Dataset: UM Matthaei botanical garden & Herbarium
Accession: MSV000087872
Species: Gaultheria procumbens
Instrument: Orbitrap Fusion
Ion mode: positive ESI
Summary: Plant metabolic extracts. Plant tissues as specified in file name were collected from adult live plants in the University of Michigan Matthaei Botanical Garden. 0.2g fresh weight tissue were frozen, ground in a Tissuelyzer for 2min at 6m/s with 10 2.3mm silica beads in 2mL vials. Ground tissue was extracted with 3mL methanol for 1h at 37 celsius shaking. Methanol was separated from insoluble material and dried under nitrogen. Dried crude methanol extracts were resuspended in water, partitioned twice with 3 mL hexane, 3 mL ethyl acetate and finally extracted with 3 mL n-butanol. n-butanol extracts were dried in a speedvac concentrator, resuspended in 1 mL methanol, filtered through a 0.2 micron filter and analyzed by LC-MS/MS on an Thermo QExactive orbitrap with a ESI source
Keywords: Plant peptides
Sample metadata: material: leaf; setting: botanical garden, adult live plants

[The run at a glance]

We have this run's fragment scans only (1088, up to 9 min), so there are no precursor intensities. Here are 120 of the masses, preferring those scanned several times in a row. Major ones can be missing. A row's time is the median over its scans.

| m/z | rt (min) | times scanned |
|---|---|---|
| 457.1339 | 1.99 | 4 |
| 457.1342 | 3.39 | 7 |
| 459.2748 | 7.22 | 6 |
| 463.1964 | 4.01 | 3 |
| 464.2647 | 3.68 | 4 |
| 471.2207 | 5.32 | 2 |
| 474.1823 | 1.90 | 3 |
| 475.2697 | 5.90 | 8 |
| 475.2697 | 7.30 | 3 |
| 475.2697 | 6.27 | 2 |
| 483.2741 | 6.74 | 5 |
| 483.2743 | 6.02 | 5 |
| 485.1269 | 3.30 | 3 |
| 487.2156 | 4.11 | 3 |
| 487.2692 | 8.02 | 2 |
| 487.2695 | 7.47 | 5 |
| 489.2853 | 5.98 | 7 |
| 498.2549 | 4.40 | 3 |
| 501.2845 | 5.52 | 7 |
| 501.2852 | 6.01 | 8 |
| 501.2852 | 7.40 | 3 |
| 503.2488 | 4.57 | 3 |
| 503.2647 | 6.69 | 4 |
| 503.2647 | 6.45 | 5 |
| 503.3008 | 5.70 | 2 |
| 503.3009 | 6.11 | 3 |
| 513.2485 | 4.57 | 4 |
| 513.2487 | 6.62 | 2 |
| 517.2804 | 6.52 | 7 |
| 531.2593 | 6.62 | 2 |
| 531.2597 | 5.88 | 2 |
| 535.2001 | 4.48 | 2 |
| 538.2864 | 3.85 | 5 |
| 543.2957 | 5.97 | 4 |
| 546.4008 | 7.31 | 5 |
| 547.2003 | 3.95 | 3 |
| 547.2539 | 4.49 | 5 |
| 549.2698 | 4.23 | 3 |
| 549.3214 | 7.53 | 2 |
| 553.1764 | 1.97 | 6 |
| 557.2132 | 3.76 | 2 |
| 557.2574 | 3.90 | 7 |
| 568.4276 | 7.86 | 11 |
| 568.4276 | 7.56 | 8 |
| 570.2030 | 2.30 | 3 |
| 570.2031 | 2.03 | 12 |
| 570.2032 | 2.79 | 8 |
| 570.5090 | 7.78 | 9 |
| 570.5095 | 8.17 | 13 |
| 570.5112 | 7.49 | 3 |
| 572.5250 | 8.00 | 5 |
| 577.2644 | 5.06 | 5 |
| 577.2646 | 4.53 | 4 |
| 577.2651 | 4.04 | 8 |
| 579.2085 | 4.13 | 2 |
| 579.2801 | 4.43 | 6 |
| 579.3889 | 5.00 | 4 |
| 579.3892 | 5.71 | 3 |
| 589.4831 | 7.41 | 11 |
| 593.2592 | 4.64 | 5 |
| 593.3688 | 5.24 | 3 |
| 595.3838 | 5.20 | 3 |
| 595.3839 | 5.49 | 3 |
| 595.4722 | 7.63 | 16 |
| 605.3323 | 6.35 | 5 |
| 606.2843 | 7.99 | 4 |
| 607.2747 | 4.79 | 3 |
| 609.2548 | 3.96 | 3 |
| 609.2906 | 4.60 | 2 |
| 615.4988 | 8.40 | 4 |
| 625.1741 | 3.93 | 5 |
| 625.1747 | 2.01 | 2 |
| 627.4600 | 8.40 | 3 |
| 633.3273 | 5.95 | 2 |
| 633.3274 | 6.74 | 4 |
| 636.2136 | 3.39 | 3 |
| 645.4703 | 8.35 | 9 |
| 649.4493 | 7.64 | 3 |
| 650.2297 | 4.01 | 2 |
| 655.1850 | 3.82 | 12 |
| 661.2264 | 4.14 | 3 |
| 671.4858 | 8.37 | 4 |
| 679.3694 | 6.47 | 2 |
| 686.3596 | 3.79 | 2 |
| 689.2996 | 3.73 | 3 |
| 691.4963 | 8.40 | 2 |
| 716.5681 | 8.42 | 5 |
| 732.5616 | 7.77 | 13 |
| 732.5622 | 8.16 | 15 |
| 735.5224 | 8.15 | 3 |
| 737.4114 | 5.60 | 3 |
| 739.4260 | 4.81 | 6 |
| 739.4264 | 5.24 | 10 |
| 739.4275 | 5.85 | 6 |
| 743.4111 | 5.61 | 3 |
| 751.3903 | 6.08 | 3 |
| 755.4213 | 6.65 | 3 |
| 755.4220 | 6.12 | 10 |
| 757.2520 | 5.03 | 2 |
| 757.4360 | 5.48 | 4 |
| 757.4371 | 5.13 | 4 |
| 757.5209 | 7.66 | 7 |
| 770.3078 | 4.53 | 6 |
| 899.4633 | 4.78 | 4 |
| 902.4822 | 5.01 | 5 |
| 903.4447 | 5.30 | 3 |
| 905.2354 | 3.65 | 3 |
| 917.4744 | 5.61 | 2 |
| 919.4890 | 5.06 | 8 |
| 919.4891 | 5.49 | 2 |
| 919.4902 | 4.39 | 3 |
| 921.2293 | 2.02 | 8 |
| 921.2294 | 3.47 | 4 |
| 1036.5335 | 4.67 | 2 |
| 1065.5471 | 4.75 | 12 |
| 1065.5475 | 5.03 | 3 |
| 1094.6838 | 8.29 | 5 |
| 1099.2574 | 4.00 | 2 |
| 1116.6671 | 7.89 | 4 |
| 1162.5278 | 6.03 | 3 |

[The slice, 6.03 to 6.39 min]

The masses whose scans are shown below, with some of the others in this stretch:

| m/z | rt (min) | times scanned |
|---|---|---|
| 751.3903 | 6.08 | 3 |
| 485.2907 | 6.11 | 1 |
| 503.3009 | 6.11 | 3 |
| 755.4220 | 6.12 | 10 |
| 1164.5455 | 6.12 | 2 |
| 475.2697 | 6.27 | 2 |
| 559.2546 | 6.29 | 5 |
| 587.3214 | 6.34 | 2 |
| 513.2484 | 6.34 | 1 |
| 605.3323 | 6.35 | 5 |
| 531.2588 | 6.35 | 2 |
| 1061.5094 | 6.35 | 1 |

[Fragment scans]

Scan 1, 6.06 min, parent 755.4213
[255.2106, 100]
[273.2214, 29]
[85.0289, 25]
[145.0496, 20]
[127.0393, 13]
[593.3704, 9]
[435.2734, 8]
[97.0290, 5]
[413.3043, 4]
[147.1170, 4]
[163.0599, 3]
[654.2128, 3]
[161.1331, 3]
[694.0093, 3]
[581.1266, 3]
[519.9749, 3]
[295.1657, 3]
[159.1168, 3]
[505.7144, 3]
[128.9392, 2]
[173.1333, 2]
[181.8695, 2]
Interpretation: Composition C39H63O14+; not identified further. (p = 1.00). Likely class: Steroids and steroid derivatives.
Assigned peaks:
85.0289 = C4H5O2+
97.0290 = C5H5O2+
127.0393 = C6H7O3+
145.0496 = C6H9O4+
255.2106 = C19H27+
273.2214 = C19H29O+
435.2734 = C25H39O6+
593.3704 = C33H53O9+

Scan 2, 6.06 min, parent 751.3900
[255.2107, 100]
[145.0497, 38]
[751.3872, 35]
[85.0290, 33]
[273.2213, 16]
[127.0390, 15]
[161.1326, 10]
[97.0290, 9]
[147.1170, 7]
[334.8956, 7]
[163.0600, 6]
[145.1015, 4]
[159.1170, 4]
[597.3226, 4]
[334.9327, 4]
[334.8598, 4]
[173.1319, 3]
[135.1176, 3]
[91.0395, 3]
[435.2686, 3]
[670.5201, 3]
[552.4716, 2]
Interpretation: Best ion formula, uncertain: C39H59O14+. (p = 0.58).
Assigned peaks:
85.0290 = C4H5O2+
97.0290 = C5H5O2+
127.0390 = C6H7O3+
145.0497 = C6H9O4+
145.1015 = C11H13+
147.1170 = C11H15+
161.1326 = C12H17+
163.0600 = C6H11O5+
255.2107 = C19H27+
273.2213 = C19H29O+
751.3872 = C39H59O14+ (precursor)

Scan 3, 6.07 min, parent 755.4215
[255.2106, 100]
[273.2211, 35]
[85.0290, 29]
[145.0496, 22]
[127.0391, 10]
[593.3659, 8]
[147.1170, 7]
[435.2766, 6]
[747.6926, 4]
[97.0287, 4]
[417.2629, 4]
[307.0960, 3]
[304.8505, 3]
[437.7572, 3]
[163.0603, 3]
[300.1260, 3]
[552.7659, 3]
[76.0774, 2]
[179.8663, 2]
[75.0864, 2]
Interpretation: Composition C39H63O14+; not identified further. (p = 1.00). Likely class: Steroids and steroid derivatives.
Assigned peaks:
85.0290 = C4H5O2+
127.0391 = C6H7O3+
145.0496 = C6H9O4+
147.1170 = C11H15+
255.2106 = C19H27+
273.2211 = C19H29O+
435.2766 = C25H39O6+
593.3659 = C33H53O9+

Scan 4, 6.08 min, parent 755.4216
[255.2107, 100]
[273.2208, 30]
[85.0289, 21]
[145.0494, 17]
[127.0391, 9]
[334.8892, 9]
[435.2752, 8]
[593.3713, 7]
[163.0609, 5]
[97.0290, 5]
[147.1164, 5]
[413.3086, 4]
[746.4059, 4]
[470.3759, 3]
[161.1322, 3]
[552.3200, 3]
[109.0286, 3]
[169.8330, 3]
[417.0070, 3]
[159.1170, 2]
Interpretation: Composition C39H63O14+; not identified further. (p = 1.00). Likely class: Steroids and steroid derivatives.
Assigned peaks:
85.0289 = C4H5O2+
97.0290 = C5H5O2+
127.0391 = C6H7O3+
145.0494 = C6H9O4+
147.1164 = C11H15+
163.0609 = C6H11O5+
255.2107 = C19H27+
273.2208 = C19H29O+
435.2752 = C25H39O6+
593.3713 = C33H53O9+

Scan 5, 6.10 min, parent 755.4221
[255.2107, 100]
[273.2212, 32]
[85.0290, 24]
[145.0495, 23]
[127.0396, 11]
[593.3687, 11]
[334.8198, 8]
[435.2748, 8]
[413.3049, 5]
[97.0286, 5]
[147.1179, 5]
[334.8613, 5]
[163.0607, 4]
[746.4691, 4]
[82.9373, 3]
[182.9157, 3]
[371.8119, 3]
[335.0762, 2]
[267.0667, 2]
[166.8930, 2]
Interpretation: Composition C39H63O14+; not identified further. (p = 1.00). Likely class: Steroids and steroid derivatives.
Assigned peaks:
85.0290 = C4H5O2+
97.0286 = C5H5O2+
127.0396 = C6H7O3+
145.0495 = C6H9O4+
147.1179 = C11H15+
163.0607 = C6H11O5+
255.2107 = C19H27+
273.2212 = C19H29O+
413.3049 = C27H41O3+
435.2748 = C25H39O6+
593.3687 = C33H53O9+

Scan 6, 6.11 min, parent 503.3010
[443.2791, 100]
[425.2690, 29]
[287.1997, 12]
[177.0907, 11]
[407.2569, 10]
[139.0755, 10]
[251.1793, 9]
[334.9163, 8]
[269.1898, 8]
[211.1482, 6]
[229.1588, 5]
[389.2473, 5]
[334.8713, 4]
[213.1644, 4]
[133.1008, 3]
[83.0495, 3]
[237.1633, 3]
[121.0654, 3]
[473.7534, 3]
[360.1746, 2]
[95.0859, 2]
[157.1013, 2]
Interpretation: Composition C29H43O7+; not identified further. (p = 0.98).
Assigned peaks:
139.0755 = C8H11O2+
177.0907 = C11H13O2+
211.1482 = C16H19+
229.1588 = C16H21O+
251.1793 = C19H23+
269.1898 = C19H25O+
287.1997 = C19H27O2+
389.2473 = C27H33O2+
407.2569 = C27H35O3+
425.2690 = C27H37O4+ (C2H6O3 lost)
443.2791 = C27H39O5+ (C2H4O2 lost)

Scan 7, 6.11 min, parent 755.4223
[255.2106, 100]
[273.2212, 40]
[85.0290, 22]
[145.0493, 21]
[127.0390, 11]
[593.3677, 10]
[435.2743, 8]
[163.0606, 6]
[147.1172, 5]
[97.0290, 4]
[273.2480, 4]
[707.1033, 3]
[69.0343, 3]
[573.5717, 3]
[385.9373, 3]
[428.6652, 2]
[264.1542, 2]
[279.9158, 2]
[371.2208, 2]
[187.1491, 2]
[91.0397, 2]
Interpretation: Composition C39H63O14+; not identified further. (p = 1.00). Likely class: Steroids and steroid derivatives.
Assigned peaks:
85.0290 = C4H5O2+
97.0290 = C5H5O2+
127.0390 = C6H7O3+
145.0493 = C6H9O4+
147.1172 = C11H15+
163.0606 = C6H11O5+
255.2106 = C19H27+
273.2212 = C19H29O+
435.2743 = C25H39O6+
593.3677 = C33H53O9+

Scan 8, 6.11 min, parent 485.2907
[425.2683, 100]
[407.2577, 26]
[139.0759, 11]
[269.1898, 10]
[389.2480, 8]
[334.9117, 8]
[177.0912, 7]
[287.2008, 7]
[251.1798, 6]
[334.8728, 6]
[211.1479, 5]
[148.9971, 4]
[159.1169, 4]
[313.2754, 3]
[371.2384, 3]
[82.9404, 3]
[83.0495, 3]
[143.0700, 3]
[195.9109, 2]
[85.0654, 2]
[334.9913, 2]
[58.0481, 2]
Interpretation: Best ion formula, uncertain: C29H41O6+. (p = 0.86).
Assigned peaks:
139.0759 = C8H11O2+
177.0912 = C11H13O2+
211.1479 = C16H19+
251.1798 = C19H23+
269.1898 = C19H25O+
287.2008 = C19H27O2+
389.2480 = C27H33O2+
407.2577 = C27H35O3+ (C2H6O3 lost)
425.2683 = C27H37O4+ (C2H4O2 lost)

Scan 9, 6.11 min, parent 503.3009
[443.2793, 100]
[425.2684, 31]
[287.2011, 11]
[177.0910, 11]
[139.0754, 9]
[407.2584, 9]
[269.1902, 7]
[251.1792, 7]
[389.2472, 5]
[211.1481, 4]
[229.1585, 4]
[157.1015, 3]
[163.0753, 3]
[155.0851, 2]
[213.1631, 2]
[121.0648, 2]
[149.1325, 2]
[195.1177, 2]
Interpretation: Composition C29H43O7+; not identified further. (p = 0.98).
Assigned peaks:
139.0754 = C8H11O2+
177.0910 = C11H13O2+
211.1481 = C16H19+
251.1792 = C19H23+
269.1902 = C19H25O+
287.2011 = C19H27O2+
389.2472 = C27H33O2+
407.2584 = C27H35O3+
425.2684 = C27H37O4+ (C2H6O3 lost)
443.2793 = C27H39O5+ (C2H4O2 lost)

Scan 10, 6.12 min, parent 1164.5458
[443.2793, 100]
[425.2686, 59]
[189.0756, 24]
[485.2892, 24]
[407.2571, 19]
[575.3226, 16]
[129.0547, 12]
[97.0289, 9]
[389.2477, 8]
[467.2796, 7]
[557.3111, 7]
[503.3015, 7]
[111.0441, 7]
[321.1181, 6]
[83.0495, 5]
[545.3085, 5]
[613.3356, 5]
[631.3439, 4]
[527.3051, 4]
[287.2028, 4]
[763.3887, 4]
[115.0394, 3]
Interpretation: By mass alone: 129.0547 C6H9O3+, 97.0289 C5H5O2+, 83.0495 C5H7O+.

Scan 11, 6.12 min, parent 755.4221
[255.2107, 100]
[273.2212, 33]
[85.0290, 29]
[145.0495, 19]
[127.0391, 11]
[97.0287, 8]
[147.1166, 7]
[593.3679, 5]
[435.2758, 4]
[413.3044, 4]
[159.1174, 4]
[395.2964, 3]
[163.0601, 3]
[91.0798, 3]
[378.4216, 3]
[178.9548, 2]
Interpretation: Composition C39H63O14+; not identified further. (p = 1.00). Likely class: Steroids and steroid derivatives.
Assigned peaks:
85.0290 = C4H5O2+
97.0287 = C5H5O2+
127.0391 = C6H7O3+
145.0495 = C6H9O4+
147.1166 = C11H15+
255.2107 = C19H27+
273.2212 = C19H29O+
413.3044 = C27H41O3+
435.2758 = C25H39O6+
593.3679 = C33H53O9+

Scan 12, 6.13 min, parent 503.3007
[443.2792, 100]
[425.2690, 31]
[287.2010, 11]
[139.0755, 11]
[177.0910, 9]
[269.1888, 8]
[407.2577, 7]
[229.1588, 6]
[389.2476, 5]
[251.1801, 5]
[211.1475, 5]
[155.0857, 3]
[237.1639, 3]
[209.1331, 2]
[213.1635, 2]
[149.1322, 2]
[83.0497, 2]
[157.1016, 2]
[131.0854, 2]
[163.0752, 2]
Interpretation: Composition C29H43O7+; not identified further. (p = 0.98).
Assigned peaks:
139.0755 = C8H11O2+
177.0910 = C11H13O2+
211.1475 = C16H19+
229.1588 = C16H21O+
251.1801 = C19H23+
269.1888 = C19H25O+
287.2010 = C19H27O2+
389.2476 = C27H33O2+
407.2577 = C27H35O3+
425.2690 = C27H37O4+ (C2H6O3 lost)
443.2792 = C27H39O5+ (C2H4O2 lost)

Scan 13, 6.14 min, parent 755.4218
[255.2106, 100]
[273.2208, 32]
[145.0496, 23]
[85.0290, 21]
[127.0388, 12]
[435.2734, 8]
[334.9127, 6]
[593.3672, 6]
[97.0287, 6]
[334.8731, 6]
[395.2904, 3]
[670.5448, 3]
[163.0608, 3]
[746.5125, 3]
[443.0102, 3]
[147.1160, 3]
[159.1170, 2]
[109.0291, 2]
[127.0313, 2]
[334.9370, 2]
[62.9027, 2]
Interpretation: Composition C39H63O14+; not identified further. (p = 1.00). Likely class: Steroids and steroid derivatives.
Assigned peaks:
85.0290 = C4H5O2+
97.0287 = C5H5O2+
127.0388 = C6H7O3+
145.0496 = C6H9O4+
255.2106 = C19H27+
273.2208 = C19H29O+
435.2734 = C25H39O6+
593.3672 = C33H53O9+

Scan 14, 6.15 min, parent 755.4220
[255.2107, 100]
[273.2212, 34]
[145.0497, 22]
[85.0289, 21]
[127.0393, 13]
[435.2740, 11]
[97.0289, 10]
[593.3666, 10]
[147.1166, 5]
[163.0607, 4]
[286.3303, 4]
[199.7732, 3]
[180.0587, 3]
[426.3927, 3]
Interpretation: Composition C39H63O14+; not identified further. (p = 1.00). Likely class: Steroids and steroid derivatives.
Assigned peaks:
85.0289 = C4H5O2+
97.0289 = C5H5O2+
127.0393 = C6H7O3+
145.0497 = C6H9O4+
147.1166 = C11H15+
255.2107 = C19H27+
273.2212 = C19H29O+
435.2740 = C25H39O6+
593.3666 = C33H53O9+

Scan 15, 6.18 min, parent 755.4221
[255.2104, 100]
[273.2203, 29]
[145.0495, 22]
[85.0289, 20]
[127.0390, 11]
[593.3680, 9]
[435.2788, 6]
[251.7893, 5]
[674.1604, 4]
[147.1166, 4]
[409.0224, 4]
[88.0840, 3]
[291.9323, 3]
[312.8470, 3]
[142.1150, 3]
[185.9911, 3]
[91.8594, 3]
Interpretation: Composition C39H63O14+; not identified further. (p = 1.00). Likely class: Steroids and steroid derivatives.
Assigned peaks:
85.0289 = C4H5O2+
127.0390 = C6H7O3+
145.0495 = C6H9O4+
255.2104 = C19H27+
273.2203 = C19H29O+
593.3680 = C33H53O9+

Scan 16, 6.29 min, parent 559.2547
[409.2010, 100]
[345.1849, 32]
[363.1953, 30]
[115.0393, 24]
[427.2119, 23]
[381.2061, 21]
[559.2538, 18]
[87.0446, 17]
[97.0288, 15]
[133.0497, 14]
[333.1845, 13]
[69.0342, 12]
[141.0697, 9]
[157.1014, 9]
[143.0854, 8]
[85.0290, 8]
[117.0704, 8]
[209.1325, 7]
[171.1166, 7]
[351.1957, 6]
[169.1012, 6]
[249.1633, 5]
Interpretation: Best ion formula, uncertain: C30H39O10+. (p = 0.89).
Assigned peaks:
69.0342 = C4H5O+
85.0290 = C4H5O2+
87.0446 = C4H7O2+
97.0288 = C5H5O2+
115.0393 = C5H7O3+
117.0704 = C9H9+
133.0497 = C5H9O4+
141.0697 = C11H9+
143.0854 = C11H11+
157.1014 = C12H13+
169.1012 = C13H13+
171.1166 = C13H15+
209.1325 = C16H17+
249.1633 = C19H21+
333.1845 = C23H25O2+
345.1849 = C24H25O2+
351.1957 = C23H27O3+
363.1953 = C24H27O3+
381.2061 = C24H29O4+
409.2010 = C25H29O5+
427.2119 = C25H31O6+
559.2538 = C30H39O10+ (precursor)

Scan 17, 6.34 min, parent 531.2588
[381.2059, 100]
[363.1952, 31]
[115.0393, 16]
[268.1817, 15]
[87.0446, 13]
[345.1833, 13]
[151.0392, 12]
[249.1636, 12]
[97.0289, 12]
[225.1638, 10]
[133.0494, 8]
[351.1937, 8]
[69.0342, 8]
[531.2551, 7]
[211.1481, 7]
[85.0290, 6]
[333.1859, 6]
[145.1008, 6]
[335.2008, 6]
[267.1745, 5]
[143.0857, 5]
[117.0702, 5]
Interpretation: Composition C29H39O9+; not identified further. (p = 0.94). Likely class: Steroids and steroid derivatives.
Assigned peaks:
69.0342 = C4H5O+
85.0290 = C4H5O2+
87.0446 = C4H7O2+
97.0289 = C5H5O2+
115.0393 = C5H7O3+
117.0702 = C9H9+
133.0494 = C5H9O4+
143.0857 = C11H11+
145.1008 = C11H13+
151.0392 = C8H7O3+
211.1481 = C16H19+
225.1638 = C17H21+
249.1636 = C19H21+
267.1745 = C19H23O+
268.1817 = C19H24O+•
333.1859 = C23H25O2+
335.2008 = C23H27O2+
363.1952 = C24H27O3+
381.2059 = C24H29O4+
531.2551 = C29H39O9+ (precursor)

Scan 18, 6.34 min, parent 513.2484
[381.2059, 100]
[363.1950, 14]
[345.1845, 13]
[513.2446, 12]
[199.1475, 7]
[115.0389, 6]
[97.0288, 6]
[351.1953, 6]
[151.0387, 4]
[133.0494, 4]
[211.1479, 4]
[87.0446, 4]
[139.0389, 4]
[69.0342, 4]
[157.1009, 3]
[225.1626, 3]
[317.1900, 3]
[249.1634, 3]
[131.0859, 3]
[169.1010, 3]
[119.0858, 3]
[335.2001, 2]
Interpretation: Composition C29H37O8+; not identified further. (p = 0.95). Likely class: Steroids and steroid derivatives.
Assigned peaks:
87.0446 = C4H7O2+
97.0288 = C5H5O2+
115.0389 = C5H7O3+
133.0494 = C5H9O4+
139.0389 = C7H7O3+
151.0387 = C8H7O3+
199.1475 = C15H19+
211.1479 = C16H19+
345.1845 = C24H25O2+
351.1953 = C23H27O3+
363.1950 = C24H27O3+
381.2059 = C24H29O4+
513.2446 = C29H37O8+ (precursor)

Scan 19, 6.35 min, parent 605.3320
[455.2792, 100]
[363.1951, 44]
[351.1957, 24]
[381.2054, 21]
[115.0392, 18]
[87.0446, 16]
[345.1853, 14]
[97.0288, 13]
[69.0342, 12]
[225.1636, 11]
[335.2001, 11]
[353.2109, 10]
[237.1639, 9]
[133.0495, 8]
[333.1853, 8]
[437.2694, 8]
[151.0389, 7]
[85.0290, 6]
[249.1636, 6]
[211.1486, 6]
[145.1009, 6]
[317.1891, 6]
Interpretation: Best ion formula, uncertain: C33H49O10+. (p = 0.65).
Assigned peaks:
69.0342 = C4H5O+
85.0290 = C4H5O2+
87.0446 = C4H7O2+
97.0288 = C5H5O2+
115.0392 = C5H7O3+
133.0495 = C5H9O4+
145.1009 = C11H13+
151.0389 = C8H7O3+
211.1486 = C16H19+
225.1636 = C17H21+
237.1639 = C18H21+
249.1636 = C19H21+
317.1891 = C23H25O+
335.2001 = C23H27O2+
351.1957 = C23H27O3+
353.2109 = C23H29O3+
381.2054 = C24H29O4+
437.2694 = C28H37O4+
455.2792 = C28H39O5+

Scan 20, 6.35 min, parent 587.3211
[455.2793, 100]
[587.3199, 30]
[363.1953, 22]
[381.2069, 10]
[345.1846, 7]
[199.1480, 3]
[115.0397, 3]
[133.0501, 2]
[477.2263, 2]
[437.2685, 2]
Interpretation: Best ion formula, uncertain: C33H47O9+. (p = 0.67).
Assigned peaks:
363.1953 = C24H27O3+
381.2069 = C24H29O4+
455.2793 = C28H39O5+
587.3199 = C33H47O9+ (precursor)

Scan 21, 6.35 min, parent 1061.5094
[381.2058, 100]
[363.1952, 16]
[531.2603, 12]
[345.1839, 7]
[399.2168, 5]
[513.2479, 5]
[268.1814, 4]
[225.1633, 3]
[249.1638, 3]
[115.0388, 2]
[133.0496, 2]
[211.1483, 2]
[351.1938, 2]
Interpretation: Composition C58H77O18+; not identified further. (p = 0.97). Likely class: Steroids and steroid derivatives.
Assigned peaks:
345.1839 = C24H25O2+
363.1952 = C24H27O3+
381.2058 = C24H29O4+
399.2168 = C24H31O5+
513.2479 = C29H37O8+

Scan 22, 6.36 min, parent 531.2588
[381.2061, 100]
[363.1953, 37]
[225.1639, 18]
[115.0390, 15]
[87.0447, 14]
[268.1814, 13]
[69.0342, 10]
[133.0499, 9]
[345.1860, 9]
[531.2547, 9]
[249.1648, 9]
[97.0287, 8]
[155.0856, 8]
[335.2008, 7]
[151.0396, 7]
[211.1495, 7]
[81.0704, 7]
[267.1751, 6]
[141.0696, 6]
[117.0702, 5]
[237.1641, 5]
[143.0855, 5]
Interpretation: Composition C29H39O9+; not identified further. (p = 0.94). Likely class: Steroids and steroid derivatives.
Assigned peaks:
69.0342 = C4H5O+
81.0704 = C6H9+
87.0447 = C4H7O2+
97.0287 = C5H5O2+
115.0390 = C5H7O3+
117.0702 = C9H9+
133.0499 = C5H9O4+
141.0696 = C11H9+
143.0855 = C11H11+
151.0396 = C8H7O3+
155.0856 = C12H11+
225.1639 = C17H21+
237.1641 = C18H21+
249.1648 = C19H21+
267.1751 = C19H23O+
268.1814 = C19H24O+•
335.2008 = C23H27O2+
363.1953 = C24H27O3+
381.2061 = C24H29O4+
531.2547 = C29H39O9+ (precursor)

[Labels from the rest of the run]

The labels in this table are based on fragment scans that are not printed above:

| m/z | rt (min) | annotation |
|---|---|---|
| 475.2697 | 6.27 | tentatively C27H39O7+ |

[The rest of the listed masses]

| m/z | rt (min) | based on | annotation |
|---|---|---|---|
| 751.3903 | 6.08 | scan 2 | tentatively C39H59O14+ |
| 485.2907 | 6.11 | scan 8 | tentatively C29H41O6+ |
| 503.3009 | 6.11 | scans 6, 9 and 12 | C29H43O7+ |
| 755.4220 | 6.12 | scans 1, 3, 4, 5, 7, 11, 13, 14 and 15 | C39H63O14+ |
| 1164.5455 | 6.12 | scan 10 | not assigned |
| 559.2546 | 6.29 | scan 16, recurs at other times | tentatively C30H39O10+ (perhaps background, or a peak's tail) |
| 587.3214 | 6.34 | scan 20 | tentatively C33H47O9+ |
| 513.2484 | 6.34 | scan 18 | C29H37O8+ |
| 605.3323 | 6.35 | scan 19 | tentatively C33H49O10+ |
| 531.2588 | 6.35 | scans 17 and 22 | C29H39O9+ |
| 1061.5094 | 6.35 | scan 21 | C58H77O18+ |